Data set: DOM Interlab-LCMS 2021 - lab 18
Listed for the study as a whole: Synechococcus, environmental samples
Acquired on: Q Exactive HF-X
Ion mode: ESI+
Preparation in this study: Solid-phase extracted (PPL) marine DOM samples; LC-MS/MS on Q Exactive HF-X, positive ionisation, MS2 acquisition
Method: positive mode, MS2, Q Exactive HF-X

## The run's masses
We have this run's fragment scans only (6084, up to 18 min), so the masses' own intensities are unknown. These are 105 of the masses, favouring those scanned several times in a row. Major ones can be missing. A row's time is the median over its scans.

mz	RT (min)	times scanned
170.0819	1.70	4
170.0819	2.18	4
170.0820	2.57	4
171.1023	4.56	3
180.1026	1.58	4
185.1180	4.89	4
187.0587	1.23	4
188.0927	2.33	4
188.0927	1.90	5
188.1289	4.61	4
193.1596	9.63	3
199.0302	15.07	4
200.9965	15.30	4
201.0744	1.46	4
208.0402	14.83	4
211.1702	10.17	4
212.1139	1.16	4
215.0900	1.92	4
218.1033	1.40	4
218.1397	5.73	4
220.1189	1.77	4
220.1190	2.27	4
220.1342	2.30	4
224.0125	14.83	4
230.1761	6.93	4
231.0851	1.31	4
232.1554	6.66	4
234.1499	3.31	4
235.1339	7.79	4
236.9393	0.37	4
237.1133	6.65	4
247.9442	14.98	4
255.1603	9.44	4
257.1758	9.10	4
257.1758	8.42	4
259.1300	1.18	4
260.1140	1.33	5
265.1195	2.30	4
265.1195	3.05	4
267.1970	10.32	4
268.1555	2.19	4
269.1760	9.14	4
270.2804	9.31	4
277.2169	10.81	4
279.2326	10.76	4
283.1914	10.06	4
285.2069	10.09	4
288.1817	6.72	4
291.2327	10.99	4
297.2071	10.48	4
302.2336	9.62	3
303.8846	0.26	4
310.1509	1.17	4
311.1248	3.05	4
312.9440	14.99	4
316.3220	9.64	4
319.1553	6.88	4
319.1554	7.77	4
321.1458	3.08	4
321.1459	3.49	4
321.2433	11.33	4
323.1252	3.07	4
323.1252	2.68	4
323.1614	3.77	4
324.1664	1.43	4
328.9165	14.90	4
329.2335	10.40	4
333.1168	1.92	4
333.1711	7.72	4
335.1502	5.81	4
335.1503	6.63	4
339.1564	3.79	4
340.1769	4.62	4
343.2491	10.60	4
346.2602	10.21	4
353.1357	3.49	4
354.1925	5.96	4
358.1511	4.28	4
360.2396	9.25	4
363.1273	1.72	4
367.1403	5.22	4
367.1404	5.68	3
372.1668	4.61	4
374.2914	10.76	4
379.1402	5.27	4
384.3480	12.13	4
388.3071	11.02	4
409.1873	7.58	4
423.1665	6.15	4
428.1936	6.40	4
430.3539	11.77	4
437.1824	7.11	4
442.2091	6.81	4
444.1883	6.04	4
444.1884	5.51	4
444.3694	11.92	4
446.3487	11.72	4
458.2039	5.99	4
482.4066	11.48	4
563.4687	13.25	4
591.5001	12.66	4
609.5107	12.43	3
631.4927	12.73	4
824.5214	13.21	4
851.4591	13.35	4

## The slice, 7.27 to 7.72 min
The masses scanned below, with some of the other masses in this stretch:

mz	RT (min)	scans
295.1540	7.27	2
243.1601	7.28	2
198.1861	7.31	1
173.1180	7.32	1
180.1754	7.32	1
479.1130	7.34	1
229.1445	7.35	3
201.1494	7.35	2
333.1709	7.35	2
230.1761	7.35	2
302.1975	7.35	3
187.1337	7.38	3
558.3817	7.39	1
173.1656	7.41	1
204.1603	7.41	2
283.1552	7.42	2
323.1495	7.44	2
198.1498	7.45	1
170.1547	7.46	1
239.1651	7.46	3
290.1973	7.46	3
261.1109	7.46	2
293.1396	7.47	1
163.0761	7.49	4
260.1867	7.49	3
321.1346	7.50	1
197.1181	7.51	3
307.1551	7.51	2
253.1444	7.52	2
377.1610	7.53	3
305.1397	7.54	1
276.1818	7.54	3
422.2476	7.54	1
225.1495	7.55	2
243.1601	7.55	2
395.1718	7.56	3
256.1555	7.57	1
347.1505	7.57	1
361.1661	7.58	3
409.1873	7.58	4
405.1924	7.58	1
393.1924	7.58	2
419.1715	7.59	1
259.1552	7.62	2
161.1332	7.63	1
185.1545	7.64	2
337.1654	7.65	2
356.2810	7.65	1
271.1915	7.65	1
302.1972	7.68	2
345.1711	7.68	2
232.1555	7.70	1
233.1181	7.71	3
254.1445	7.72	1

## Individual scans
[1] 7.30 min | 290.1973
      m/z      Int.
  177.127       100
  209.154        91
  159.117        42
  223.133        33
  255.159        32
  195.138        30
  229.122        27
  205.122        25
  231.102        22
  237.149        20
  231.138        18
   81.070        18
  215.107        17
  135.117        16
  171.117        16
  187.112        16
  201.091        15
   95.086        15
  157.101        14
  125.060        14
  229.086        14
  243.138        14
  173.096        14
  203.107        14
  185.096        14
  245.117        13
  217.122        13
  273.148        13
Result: C14H28NO5+; most likely C14H24O5 as [M+NH4]+. No structure assigned.
Annotated peaks:
- m/z 81.070 C6H9+
- m/z 95.086 C7H11+
- m/z 125.060 C7H9O2+
- m/z 135.117 C10H15+
- m/z 157.101 C12H13+
- m/z 159.117 C12H15+
- m/z 171.117 C13H15+
- m/z 173.096 C12H13O+
- m/z 177.127 C12H17O+
- m/z 187.112 C13H15O+
- m/z 195.138 C12H19O2+
- m/z 205.122 C13H17O2+
- m/z 209.154 C13H21O2+
- m/z 223.133 C13H19O3+
- m/z 237.149 C14H21O3+
- m/z 255.159 C14H23O4+

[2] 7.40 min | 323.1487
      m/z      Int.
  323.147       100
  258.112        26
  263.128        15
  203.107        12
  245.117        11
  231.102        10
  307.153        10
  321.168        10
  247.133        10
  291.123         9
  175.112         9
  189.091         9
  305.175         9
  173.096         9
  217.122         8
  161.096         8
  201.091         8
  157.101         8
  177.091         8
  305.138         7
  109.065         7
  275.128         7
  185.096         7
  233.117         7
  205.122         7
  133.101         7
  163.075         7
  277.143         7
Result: C15H24NaO6+; most likely C15H24O6 as [M+Na]+. No structure assigned. This ion alone may not settle the call.
Annotated peaks:
- m/z 109.065 C7H9O+
- m/z 133.101 C10H13+
- m/z 157.101 C12H13+
- m/z 161.096 C11H13O+
- m/z 163.075 C10H11O2+
- m/z 173.096 C12H13O+
- m/z 175.112 C12H15O+
- m/z 177.091 C11H13O2+
- m/z 185.096 C13H13O+
- m/z 189.091 C12H13O2+
- m/z 201.091 C13H13O2+
- m/z 203.107 C13H15O2+
- m/z 205.122 C13H17O2+
- m/z 217.122 C14H17O2+
- m/z 231.102 C14H15O3+
- m/z 233.117 C14H17O3+
- m/z 245.117 C15H17O3+
- m/z 247.133 C15H19O3+
- m/z 277.143 C14H22NaO4+
- m/z 291.123 C14H20NaO5+
- m/z 305.138 C15H22NaO5+
- m/z 323.147 C15H24NaO6+ (precursor)

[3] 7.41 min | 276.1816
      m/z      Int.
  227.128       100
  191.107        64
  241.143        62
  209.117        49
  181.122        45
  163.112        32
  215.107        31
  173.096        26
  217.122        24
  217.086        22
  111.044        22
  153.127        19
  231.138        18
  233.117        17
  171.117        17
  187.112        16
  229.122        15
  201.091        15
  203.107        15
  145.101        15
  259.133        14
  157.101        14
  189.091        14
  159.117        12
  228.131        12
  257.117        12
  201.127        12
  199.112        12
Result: C13H26NO5+; most likely C13H22O5 as [M+NH4]+. No structure assigned.
Annotated peaks:
- m/z 111.044 C6H7O2+
- m/z 145.101 C11H13+
- m/z 153.127 C10H17O+
- m/z 157.101 C12H13+
- m/z 159.117 C12H15+
- m/z 163.112 C11H15O+
- m/z 173.096 C12H13O+
- m/z 181.122 C11H17O2+
- m/z 187.112 C13H15O+
- m/z 191.107 C12H15O2+
- m/z 209.117 C12H17O3+
- m/z 227.128 C12H19O4+
- m/z 241.143 C13H21O4+

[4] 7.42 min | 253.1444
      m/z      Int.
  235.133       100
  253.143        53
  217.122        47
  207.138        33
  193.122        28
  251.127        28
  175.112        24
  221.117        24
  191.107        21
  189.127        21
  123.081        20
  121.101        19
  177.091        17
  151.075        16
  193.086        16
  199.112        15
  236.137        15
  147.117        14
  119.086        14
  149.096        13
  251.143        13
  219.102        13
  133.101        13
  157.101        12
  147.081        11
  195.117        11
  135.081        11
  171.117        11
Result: Ion formula C14H21O4+; adduct and structure open.
Annotated peaks:
- m/z 119.086 C9H11+
- m/z 121.101 C9H13+
- m/z 123.081 C8H11O+
- m/z 133.101 C10H13+
- m/z 135.081 C9H11O+
- m/z 147.081 C10H11O+
- m/z 147.117 C11H15+
- m/z 149.096 C10H13O+
- m/z 151.075 C9H11O2+
- m/z 157.101 C12H13+
- m/z 171.117 C13H15+
- m/z 175.112 C12H15O+
- m/z 177.091 C11H13O2+
- m/z 189.127 C13H17O+
- m/z 191.107 C12H15O2+
- m/z 193.086 C11H13O3+
- m/z 193.122 C12H17O2+
- m/z 199.112 C14H15O+
- m/z 207.138 C13H19O2+
- m/z 217.122 C14H17O2+
- m/z 219.102 C13H15O3+
- m/z 221.117 C13H17O3+
- m/z 235.133 C14H19O3+
- m/z 253.143 C14H21O4+ (precursor)

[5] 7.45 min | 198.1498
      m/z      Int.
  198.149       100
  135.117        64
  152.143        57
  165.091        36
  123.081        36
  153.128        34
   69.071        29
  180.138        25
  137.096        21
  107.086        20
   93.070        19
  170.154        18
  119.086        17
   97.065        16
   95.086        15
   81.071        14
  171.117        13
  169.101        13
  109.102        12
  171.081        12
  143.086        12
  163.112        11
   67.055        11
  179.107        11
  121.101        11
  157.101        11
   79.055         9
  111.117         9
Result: Ion formula C11H20NO2+; adduct and structure open.
Annotated peaks:
- m/z 67.055 C5H7+
- m/z 69.071 C5H9+
- m/z 79.055 C6H7+
- m/z 81.071 C6H9+
- m/z 93.070 C7H9+
- m/z 95.086 C7H11+
- m/z 97.065 C6H9O+
- m/z 107.086 C8H11+
- m/z 109.102 C8H13+
- m/z 111.117 C8H15+
- m/z 119.086 C9H11+
- m/z 121.101 C9H13+
- m/z 123.081 C8H11O+
- m/z 135.117 C10H15+
- m/z 137.096 C9H13O+
- m/z 152.143 C10H18N+
- m/z 153.128 C10H17O+
- m/z 163.112 C11H15O+
- m/z 170.154 C10H20NO+
- m/z 180.138 C11H18NO+
- m/z 198.149 C11H20NO2+ (precursor)

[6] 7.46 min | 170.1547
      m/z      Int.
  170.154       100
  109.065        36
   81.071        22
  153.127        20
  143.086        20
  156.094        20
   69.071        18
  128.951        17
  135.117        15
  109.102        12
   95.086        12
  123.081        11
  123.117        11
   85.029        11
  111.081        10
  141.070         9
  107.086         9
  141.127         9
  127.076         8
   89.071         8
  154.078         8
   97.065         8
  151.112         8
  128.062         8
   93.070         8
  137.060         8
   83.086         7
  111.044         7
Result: Ion formula C10H20NO+; adduct and structure open.
Annotated peaks:
- m/z 69.071 C5H9+
- m/z 81.071 C6H9+
- m/z 83.086 C6H11+
- m/z 93.070 C7H9+
- m/z 95.086 C7H11+
- m/z 97.065 C6H9O+
- m/z 107.086 C8H11+
- m/z 109.102 C8H13+
- m/z 111.081 C7H11O+
- m/z 123.117 C9H15+
- m/z 135.117 C10H15+
- m/z 141.127 C9H17O+
- m/z 153.127 C10H17O+
- m/z 170.154 C10H20NO+ (precursor)

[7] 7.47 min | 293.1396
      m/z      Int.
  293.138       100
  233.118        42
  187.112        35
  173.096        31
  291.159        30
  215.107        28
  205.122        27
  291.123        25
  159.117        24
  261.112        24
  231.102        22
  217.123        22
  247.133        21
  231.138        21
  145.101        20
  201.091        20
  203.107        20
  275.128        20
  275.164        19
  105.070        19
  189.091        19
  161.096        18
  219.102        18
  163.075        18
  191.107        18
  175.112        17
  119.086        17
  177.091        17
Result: C16H21O5+; most likely C16H20O5 as [M+H]+. No structure assigned.
Annotated peaks:
- m/z 105.070 C8H9+
- m/z 119.086 C9H11+
- m/z 145.101 C11H13+
- m/z 159.117 C12H15+
- m/z 161.096 C11H13O+
- m/z 163.075 C10H11O2+
- m/z 173.096 C12H13O+
- m/z 175.112 C12H15O+
- m/z 177.091 C11H13O2+
- m/z 187.112 C13H15O+
- m/z 189.091 C12H13O2+
- m/z 191.107 C12H15O2+
- m/z 201.091 C13H13O2+
- m/z 203.107 C13H15O2+
- m/z 205.122 C13H17O2+
- m/z 215.107 C14H15O2+
- m/z 217.123 C14H17O2+
- m/z 219.102 C13H15O3+
- m/z 231.102 C14H15O3+
- m/z 231.138 C15H19O2+
- m/z 233.118 C14H17O3+
- m/z 247.133 C15H19O3+
- m/z 261.112 C15H17O4+
- m/z 275.128 C16H19O4+
- m/z 293.138 C16H21O5+ (precursor)

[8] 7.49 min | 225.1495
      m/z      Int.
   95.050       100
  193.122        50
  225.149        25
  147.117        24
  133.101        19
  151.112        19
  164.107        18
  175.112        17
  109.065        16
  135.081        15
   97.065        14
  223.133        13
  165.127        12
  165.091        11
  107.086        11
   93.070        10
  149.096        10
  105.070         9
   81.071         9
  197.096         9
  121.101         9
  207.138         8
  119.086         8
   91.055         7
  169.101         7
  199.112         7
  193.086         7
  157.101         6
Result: Ion formula C13H21O3+; adduct and structure open.
Annotated peaks:
- m/z 81.071 C6H9+
- m/z 91.055 C7H7+
- m/z 93.070 C7H9+
- m/z 95.050 C6H7O+
- m/z 97.065 C6H9O+
- m/z 105.070 C8H9+
- m/z 107.086 C8H11+
- m/z 109.065 C7H9O+
- m/z 119.086 C9H11+
- m/z 121.101 C9H13+
- m/z 133.101 C10H13+
- m/z 135.081 C9H11O+
- m/z 147.117 C11H15+
- m/z 149.096 C10H13O+
- m/z 151.112 C10H15O+
- m/z 157.101 C12H13+
- m/z 165.091 C10H13O2+
- m/z 165.127 C11H17O+
- m/z 175.112 C12H15O+
- m/z 193.122 C12H17O2+
- m/z 207.138 C13H19O2+
- m/z 225.149 C13H21O3+ (precursor)

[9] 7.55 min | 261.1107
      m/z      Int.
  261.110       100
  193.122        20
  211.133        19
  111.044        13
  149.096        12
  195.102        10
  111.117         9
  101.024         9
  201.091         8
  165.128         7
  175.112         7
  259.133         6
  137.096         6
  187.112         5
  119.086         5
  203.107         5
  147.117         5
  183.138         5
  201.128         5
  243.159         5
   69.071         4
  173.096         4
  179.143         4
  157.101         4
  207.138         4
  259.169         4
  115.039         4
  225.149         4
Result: C13H18NaO4+; most likely C13H18O4 as [M+Na]+. No structure assigned.
Annotated peaks:
- m/z 69.071 C5H9+
- m/z 101.024 C4H5O3+
- m/z 111.044 C6H7O2+
- m/z 111.117 C8H15+
- m/z 115.039 C5H7O3+
- m/z 119.086 C9H11+
- m/z 137.096 C9H13O+
- m/z 147.117 C11H15+
- m/z 149.096 C10H13O+
- m/z 157.101 C12H13+
- m/z 165.128 C11H17O+
- m/z 173.096 C12H13O+
- m/z 175.112 C12H15O+
- m/z 187.112 C13H15O+
- m/z 193.122 C12H17O2+
- m/z 195.102 C11H15O3+
- m/z 201.091 C13H13O2+
- m/z 203.107 C13H15O2+
- m/z 261.110 C13H18NaO4+ (precursor)

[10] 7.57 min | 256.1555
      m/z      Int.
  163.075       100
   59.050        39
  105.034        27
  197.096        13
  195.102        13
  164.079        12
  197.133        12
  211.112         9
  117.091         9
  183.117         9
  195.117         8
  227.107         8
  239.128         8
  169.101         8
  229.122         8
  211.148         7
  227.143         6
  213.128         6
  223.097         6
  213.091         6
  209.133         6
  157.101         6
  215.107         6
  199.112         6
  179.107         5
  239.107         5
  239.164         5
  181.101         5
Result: C13H22NO4+; most likely C13H18O4 as [M+NH4]+. No structure assigned.
Annotated peaks:
- m/z 59.050 C3H7O+
- m/z 105.034 C7H5O+
- m/z 117.091 C6H13O2+
- m/z 157.101 C12H13+
- m/z 163.075 C10H11O2+
- m/z 179.107 C11H15O2+
- m/z 195.102 C11H15O3+
- m/z 239.128 C13H19O4+

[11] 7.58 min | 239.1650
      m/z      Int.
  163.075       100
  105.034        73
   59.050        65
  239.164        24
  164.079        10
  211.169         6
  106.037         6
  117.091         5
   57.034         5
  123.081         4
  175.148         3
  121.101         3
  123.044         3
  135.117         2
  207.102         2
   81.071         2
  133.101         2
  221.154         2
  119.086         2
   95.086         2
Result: C14H23O3+; most likely C14H22O3 as [M+H]+. No structure assigned. This scan alone may not settle the call.
Annotated peaks:
- m/z 57.034 C3H5O+
- m/z 59.050 C3H7O+
- m/z 105.034 C7H5O+
- m/z 117.091 C6H13O2+
- m/z 211.169 C13H23O2+
- m/z 239.164 C14H23O3+ (precursor)

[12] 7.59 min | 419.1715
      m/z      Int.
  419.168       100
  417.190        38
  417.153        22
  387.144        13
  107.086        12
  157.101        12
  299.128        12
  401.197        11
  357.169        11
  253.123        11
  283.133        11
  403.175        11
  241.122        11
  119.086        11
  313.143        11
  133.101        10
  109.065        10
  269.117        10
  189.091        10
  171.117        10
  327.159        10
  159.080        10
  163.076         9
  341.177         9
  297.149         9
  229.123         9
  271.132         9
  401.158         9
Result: Neutral losses: CH4O to 387.144. Low-mass fragments fit 171.117 C13H15+, 157.101 C12H13+, 133.101 C10H13+, 119.086 C9H11+, 109.065 C7H9O+, 107.086 C8H11+. Formula: undetermined. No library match.

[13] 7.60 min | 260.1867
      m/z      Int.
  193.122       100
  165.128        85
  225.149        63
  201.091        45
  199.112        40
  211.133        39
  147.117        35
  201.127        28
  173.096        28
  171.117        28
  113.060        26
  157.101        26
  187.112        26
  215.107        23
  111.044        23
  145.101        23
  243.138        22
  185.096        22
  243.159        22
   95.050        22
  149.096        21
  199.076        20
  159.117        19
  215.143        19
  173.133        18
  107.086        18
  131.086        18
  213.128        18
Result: C13H26NO4+; most likely C13H22O4 as [M+NH4]+. No structure assigned.
Annotated peaks:
- m/z 95.050 C6H7O+
- m/z 107.086 C8H11+
- m/z 111.044 C6H7O2+
- m/z 113.060 C6H9O2+
- m/z 131.086 C10H11+
- m/z 145.101 C11H13+
- m/z 147.117 C11H15+
- m/z 149.096 C10H13O+
- m/z 157.101 C12H13+
- m/z 159.117 C12H15+
- m/z 165.128 C11H17O+
- m/z 171.117 C13H15+
- m/z 193.122 C12H17O2+
- m/z 211.133 C12H19O3+
- m/z 225.149 C13H21O3+
- m/z 243.159 C13H23O4+

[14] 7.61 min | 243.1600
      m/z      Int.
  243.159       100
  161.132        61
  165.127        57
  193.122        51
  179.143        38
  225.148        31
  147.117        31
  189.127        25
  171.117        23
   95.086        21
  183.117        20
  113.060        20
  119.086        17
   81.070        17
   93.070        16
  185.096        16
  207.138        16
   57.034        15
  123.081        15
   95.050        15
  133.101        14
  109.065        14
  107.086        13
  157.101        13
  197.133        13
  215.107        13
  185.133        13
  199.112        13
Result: Ion formula C13H23O4+; adduct and structure open.
Annotated peaks:
- m/z 57.034 C3H5O+
- m/z 81.070 C6H9+
- m/z 93.070 C7H9+
- m/z 95.050 C6H7O+
- m/z 95.086 C7H11+
- m/z 107.086 C8H11+
- m/z 109.065 C7H9O+
- m/z 113.060 C6H9O2+
- m/z 119.086 C9H11+
- m/z 123.081 C8H11O+
- m/z 133.101 C10H13+
- m/z 147.117 C11H15+
- m/z 157.101 C12H13+
- m/z 161.132 C12H17+
- m/z 165.127 C11H17O+
- m/z 171.117 C13H15+
- m/z 179.143 C12H19O+
- m/z 189.127 C13H17O+
- m/z 193.122 C12H17O2+
- m/z 207.138 C13H19O2+
- m/z 225.148 C13H21O3+
- m/z 243.159 C13H23O4+ (precursor)

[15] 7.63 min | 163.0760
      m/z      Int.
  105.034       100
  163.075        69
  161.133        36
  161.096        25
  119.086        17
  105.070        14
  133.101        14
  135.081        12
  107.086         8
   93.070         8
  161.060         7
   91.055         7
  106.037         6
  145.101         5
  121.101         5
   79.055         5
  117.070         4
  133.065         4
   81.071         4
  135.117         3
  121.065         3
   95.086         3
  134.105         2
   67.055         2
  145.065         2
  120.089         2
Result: C10H11O2+; most likely C10H10O2 as [M+H]+. No structure assigned.
Annotated peaks:
- m/z 79.055 C6H7+
- m/z 91.055 C7H7+
- m/z 93.070 C7H9+
- m/z 105.034 C7H5O+
- m/z 105.070 C8H9+
- m/z 107.086 C8H11+
- m/z 119.086 C9H11+
- m/z 135.081 C9H11O+
- m/z 163.075 C10H11O2+ (precursor)
Ranked candidates for C10H10O2 [M+H]+:
- Benzoylacetone, CC(=O)CC(=O)c1ccccc1 16%
- Allyl benzoate, C=CCOC(=O)c1ccccc1 16%
- 1-(7-methoxycyclohepta-1,3,4,6-tetraen-1-yl)ethanone, COC1=CC=C=CC=C1C(C)=O 11%
- other 57%

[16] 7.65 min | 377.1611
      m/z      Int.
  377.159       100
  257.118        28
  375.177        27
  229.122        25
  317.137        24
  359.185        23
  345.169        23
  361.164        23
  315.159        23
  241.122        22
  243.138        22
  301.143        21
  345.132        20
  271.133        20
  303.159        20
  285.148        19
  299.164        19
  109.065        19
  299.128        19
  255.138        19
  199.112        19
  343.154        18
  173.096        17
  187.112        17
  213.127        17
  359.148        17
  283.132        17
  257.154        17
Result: C20H25O7+; most likely C20H24O7 as [M+H]+. No structure assigned.
Annotated peaks:
- m/z 109.065 C7H9O+
- m/z 173.096 C12H13O+
- m/z 187.112 C13H15O+
- m/z 199.112 C14H15O+
- m/z 213.127 C15H17O+
- m/z 229.122 C15H17O2+
- m/z 241.122 C16H17O2+
- m/z 243.138 C16H19O2+
- m/z 255.138 C17H19O2+
- m/z 257.118 C16H17O3+
- m/z 257.154 C17H21O2+
- m/z 271.133 C17H19O3+
- m/z 285.148 C18H21O3+
- m/z 299.128 C18H19O4+
- m/z 299.164 C19H23O3+
- m/z 301.143 C18H21O4+
- m/z 303.159 C18H23O4+
- m/z 315.159 C19H23O4+
- m/z 377.159 C20H25O7+ (precursor)

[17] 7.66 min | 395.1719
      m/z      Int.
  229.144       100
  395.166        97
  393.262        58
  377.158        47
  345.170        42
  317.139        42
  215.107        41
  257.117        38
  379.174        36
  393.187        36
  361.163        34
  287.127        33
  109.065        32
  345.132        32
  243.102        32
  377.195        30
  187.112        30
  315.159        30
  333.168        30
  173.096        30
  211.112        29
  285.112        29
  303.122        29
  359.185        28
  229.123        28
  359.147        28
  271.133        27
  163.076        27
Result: Neutral losses: C6H12O6 to 215.107. Low-mass fragments fit 109.065 C7H9O+. Formula: undetermined. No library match.

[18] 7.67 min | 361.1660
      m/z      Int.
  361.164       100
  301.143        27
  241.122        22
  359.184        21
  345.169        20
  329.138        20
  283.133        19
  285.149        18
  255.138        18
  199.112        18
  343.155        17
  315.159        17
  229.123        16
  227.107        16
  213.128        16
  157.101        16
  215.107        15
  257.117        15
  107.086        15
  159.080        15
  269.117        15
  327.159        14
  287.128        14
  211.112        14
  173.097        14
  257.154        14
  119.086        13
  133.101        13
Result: C20H25O6+; most likely C20H24O6 as [M+H]+. No structure assigned.
Annotated peaks:
- m/z 107.086 C8H11+
- m/z 119.086 C9H11+
- m/z 133.101 C10H13+
- m/z 157.101 C12H13+
- m/z 159.080 C11H11O+
- m/z 173.097 C12H13O+
- m/z 199.112 C14H15O+
- m/z 211.112 C15H15O+
- m/z 213.128 C15H17O+
- m/z 215.107 C14H15O2+
- m/z 227.107 C15H15O2+
- m/z 229.123 C15H17O2+
- m/z 241.122 C16H17O2+
- m/z 255.138 C17H19O2+
- m/z 257.117 C16H17O3+
- m/z 257.154 C17H21O2+
- m/z 269.117 C17H17O3+
- m/z 283.133 C18H19O3+
- m/z 285.149 C18H21O3+
- m/z 287.128 C17H19O4+
- m/z 301.143 C18H21O4+
- m/z 315.159 C19H23O4+
- m/z 329.138 C19H21O5+
- m/z 343.155 C20H23O5+
- m/z 361.164 C20H25O6+ (precursor)

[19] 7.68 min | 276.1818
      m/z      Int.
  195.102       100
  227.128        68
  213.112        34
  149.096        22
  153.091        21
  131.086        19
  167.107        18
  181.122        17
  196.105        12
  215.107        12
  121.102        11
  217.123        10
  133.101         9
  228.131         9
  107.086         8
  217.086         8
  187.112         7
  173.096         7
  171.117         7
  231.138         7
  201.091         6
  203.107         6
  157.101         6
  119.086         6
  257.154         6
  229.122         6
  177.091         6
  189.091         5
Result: C13H26NO5+; most likely C13H22O5 as [M+NH4]+. No structure assigned.
Annotated peaks:
- m/z 107.086 C8H11+
- m/z 119.086 C9H11+
- m/z 121.102 C9H13+
- m/z 131.086 C10H11+
- m/z 133.101 C10H13+
- m/z 149.096 C10H13O+
- m/z 157.101 C12H13+
- m/z 167.107 C10H15O2+
- m/z 173.096 C12H13O+
- m/z 177.091 C11H13O2+
- m/z 181.122 C11H17O2+
- m/z 187.112 C13H15O+
- m/z 195.102 C11H15O3+
- m/z 213.112 C11H17O4+
- m/z 227.128 C12H19O4+

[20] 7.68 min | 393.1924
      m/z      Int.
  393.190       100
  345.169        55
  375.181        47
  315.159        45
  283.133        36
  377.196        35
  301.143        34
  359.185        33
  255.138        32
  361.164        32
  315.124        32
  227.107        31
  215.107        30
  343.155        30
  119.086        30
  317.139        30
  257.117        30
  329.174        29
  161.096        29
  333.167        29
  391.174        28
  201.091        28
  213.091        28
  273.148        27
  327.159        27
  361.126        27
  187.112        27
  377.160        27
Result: Tentative composition C21H29O7+.
Annotated peaks:
- m/z 119.086 C9H11+
- m/z 161.096 C11H13O+
- m/z 187.112 C13H15O+
- m/z 201.091 C13H13O2+
- m/z 213.091 C14H13O2+
- m/z 215.107 C14H15O2+
- m/z 227.107 C15H15O2+
- m/z 255.138 C17H19O2+
- m/z 257.117 C16H17O3+
- m/z 283.133 C18H19O3+
- m/z 301.143 C18H21O4+
- m/z 315.124 C18H19O5+
- m/z 315.159 C19H23O4+
- m/z 317.139 C18H21O5+
- m/z 327.159 C20H23O4+
- m/z 343.155 C20H23O5+
- m/z 345.169 C20H25O5+
- m/z 361.164 C20H25O6+
- m/z 375.181 C21H27O6+
- m/z 377.160 C20H25O7+
- m/z 393.190 C21H29O7+ (precursor)

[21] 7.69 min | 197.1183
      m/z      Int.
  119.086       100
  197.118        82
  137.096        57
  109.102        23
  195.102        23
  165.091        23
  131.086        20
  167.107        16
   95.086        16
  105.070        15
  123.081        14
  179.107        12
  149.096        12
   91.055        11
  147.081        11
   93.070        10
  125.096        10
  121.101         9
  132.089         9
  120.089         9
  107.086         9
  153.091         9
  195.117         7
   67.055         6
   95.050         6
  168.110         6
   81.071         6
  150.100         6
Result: Ion formula C11H17O3+; adduct and structure open.
Annotated peaks:
- m/z 67.055 C5H7+
- m/z 81.071 C6H9+
- m/z 91.055 C7H7+
- m/z 93.070 C7H9+
- m/z 95.050 C6H7O+
- m/z 95.086 C7H11+
- m/z 105.070 C8H9+
- m/z 107.086 C8H11+
- m/z 109.102 C8H13+
- m/z 119.086 C9H11+
- m/z 121.101 C9H13+
- m/z 123.081 C8H11O+
- m/z 125.096 C8H13O+
- m/z 131.086 C10H11+
- m/z 137.096 C9H13O+
- m/z 147.081 C10H11O+
- m/z 149.096 C10H13O+
- m/z 153.091 C9H13O2+
- m/z 165.091 C10H13O2+
- m/z 167.107 C10H15O2+
- m/z 179.107 C11H15O2+
- m/z 197.118 C11H17O3+ (precursor)

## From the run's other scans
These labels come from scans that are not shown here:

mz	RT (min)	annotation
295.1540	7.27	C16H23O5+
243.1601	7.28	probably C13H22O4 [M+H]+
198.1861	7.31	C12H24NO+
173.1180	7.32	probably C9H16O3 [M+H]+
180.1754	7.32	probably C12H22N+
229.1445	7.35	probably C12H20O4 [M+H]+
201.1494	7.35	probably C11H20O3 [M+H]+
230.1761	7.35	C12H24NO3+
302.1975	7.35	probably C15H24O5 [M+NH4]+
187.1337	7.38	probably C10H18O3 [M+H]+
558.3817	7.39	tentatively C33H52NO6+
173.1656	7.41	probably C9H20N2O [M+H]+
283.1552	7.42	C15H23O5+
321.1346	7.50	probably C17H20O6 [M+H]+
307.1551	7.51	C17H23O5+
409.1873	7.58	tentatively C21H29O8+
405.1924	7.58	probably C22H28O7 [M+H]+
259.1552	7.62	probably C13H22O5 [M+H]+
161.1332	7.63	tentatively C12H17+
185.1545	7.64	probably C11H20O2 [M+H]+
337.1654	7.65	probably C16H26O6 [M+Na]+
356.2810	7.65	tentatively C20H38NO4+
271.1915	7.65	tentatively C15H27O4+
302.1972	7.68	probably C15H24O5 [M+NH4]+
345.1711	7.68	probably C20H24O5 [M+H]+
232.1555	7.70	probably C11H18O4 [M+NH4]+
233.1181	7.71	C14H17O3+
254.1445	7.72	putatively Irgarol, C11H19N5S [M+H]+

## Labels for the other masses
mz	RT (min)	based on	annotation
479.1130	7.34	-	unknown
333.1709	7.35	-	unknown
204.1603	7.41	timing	probably [M+NH4]+ of the molecule that gives 187.1337 (C10H18O3)
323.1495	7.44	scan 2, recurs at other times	probably C15H24O6 [M+Na]+ (perhaps background, or a peak's tail)
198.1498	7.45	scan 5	C11H20NO2+
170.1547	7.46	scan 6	C10H20NO+
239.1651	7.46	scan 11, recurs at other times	probably C14H22O3 [M+H]+ (perhaps background, or a peak's tail)
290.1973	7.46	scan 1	probably C14H24O5 [M+NH4]+
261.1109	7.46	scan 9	probably C13H18O4 [M+Na]+
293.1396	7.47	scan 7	probably C16H20O5 [M+H]+
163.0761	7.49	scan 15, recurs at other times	probably C10H10O2 [M+H]+ (perhaps background, or a peak's tail)
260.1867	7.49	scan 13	probably C13H22O4 [M+NH4]+
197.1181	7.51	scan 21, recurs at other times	C11H17O3+ (perhaps background, or a peak's tail)
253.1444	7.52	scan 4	C14H21O4+
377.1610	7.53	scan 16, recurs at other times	probably C20H24O7 [M+H]+ (perhaps background, or a peak's tail)
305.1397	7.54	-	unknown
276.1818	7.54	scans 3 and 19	probably C13H22O5 [M+NH4]+
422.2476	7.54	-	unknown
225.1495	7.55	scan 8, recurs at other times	C13H21O3+ (perhaps background, or a peak's tail)
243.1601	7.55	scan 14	C13H23O4+
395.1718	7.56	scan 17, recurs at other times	unknown (perhaps background, or a peak's tail)
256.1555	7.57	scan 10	probably C13H18O4 [M+NH4]+
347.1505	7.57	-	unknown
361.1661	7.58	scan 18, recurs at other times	probably C20H24O6 [M+H]+ (perhaps background, or a peak's tail)
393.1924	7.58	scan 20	tentatively C21H29O7+
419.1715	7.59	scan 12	unknown

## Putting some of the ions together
- At 7.38 min, 2 masses probably come from one molecule, C10H18O3: 187.1337 [M+H]+ and 204.1603 [M+NH4]+.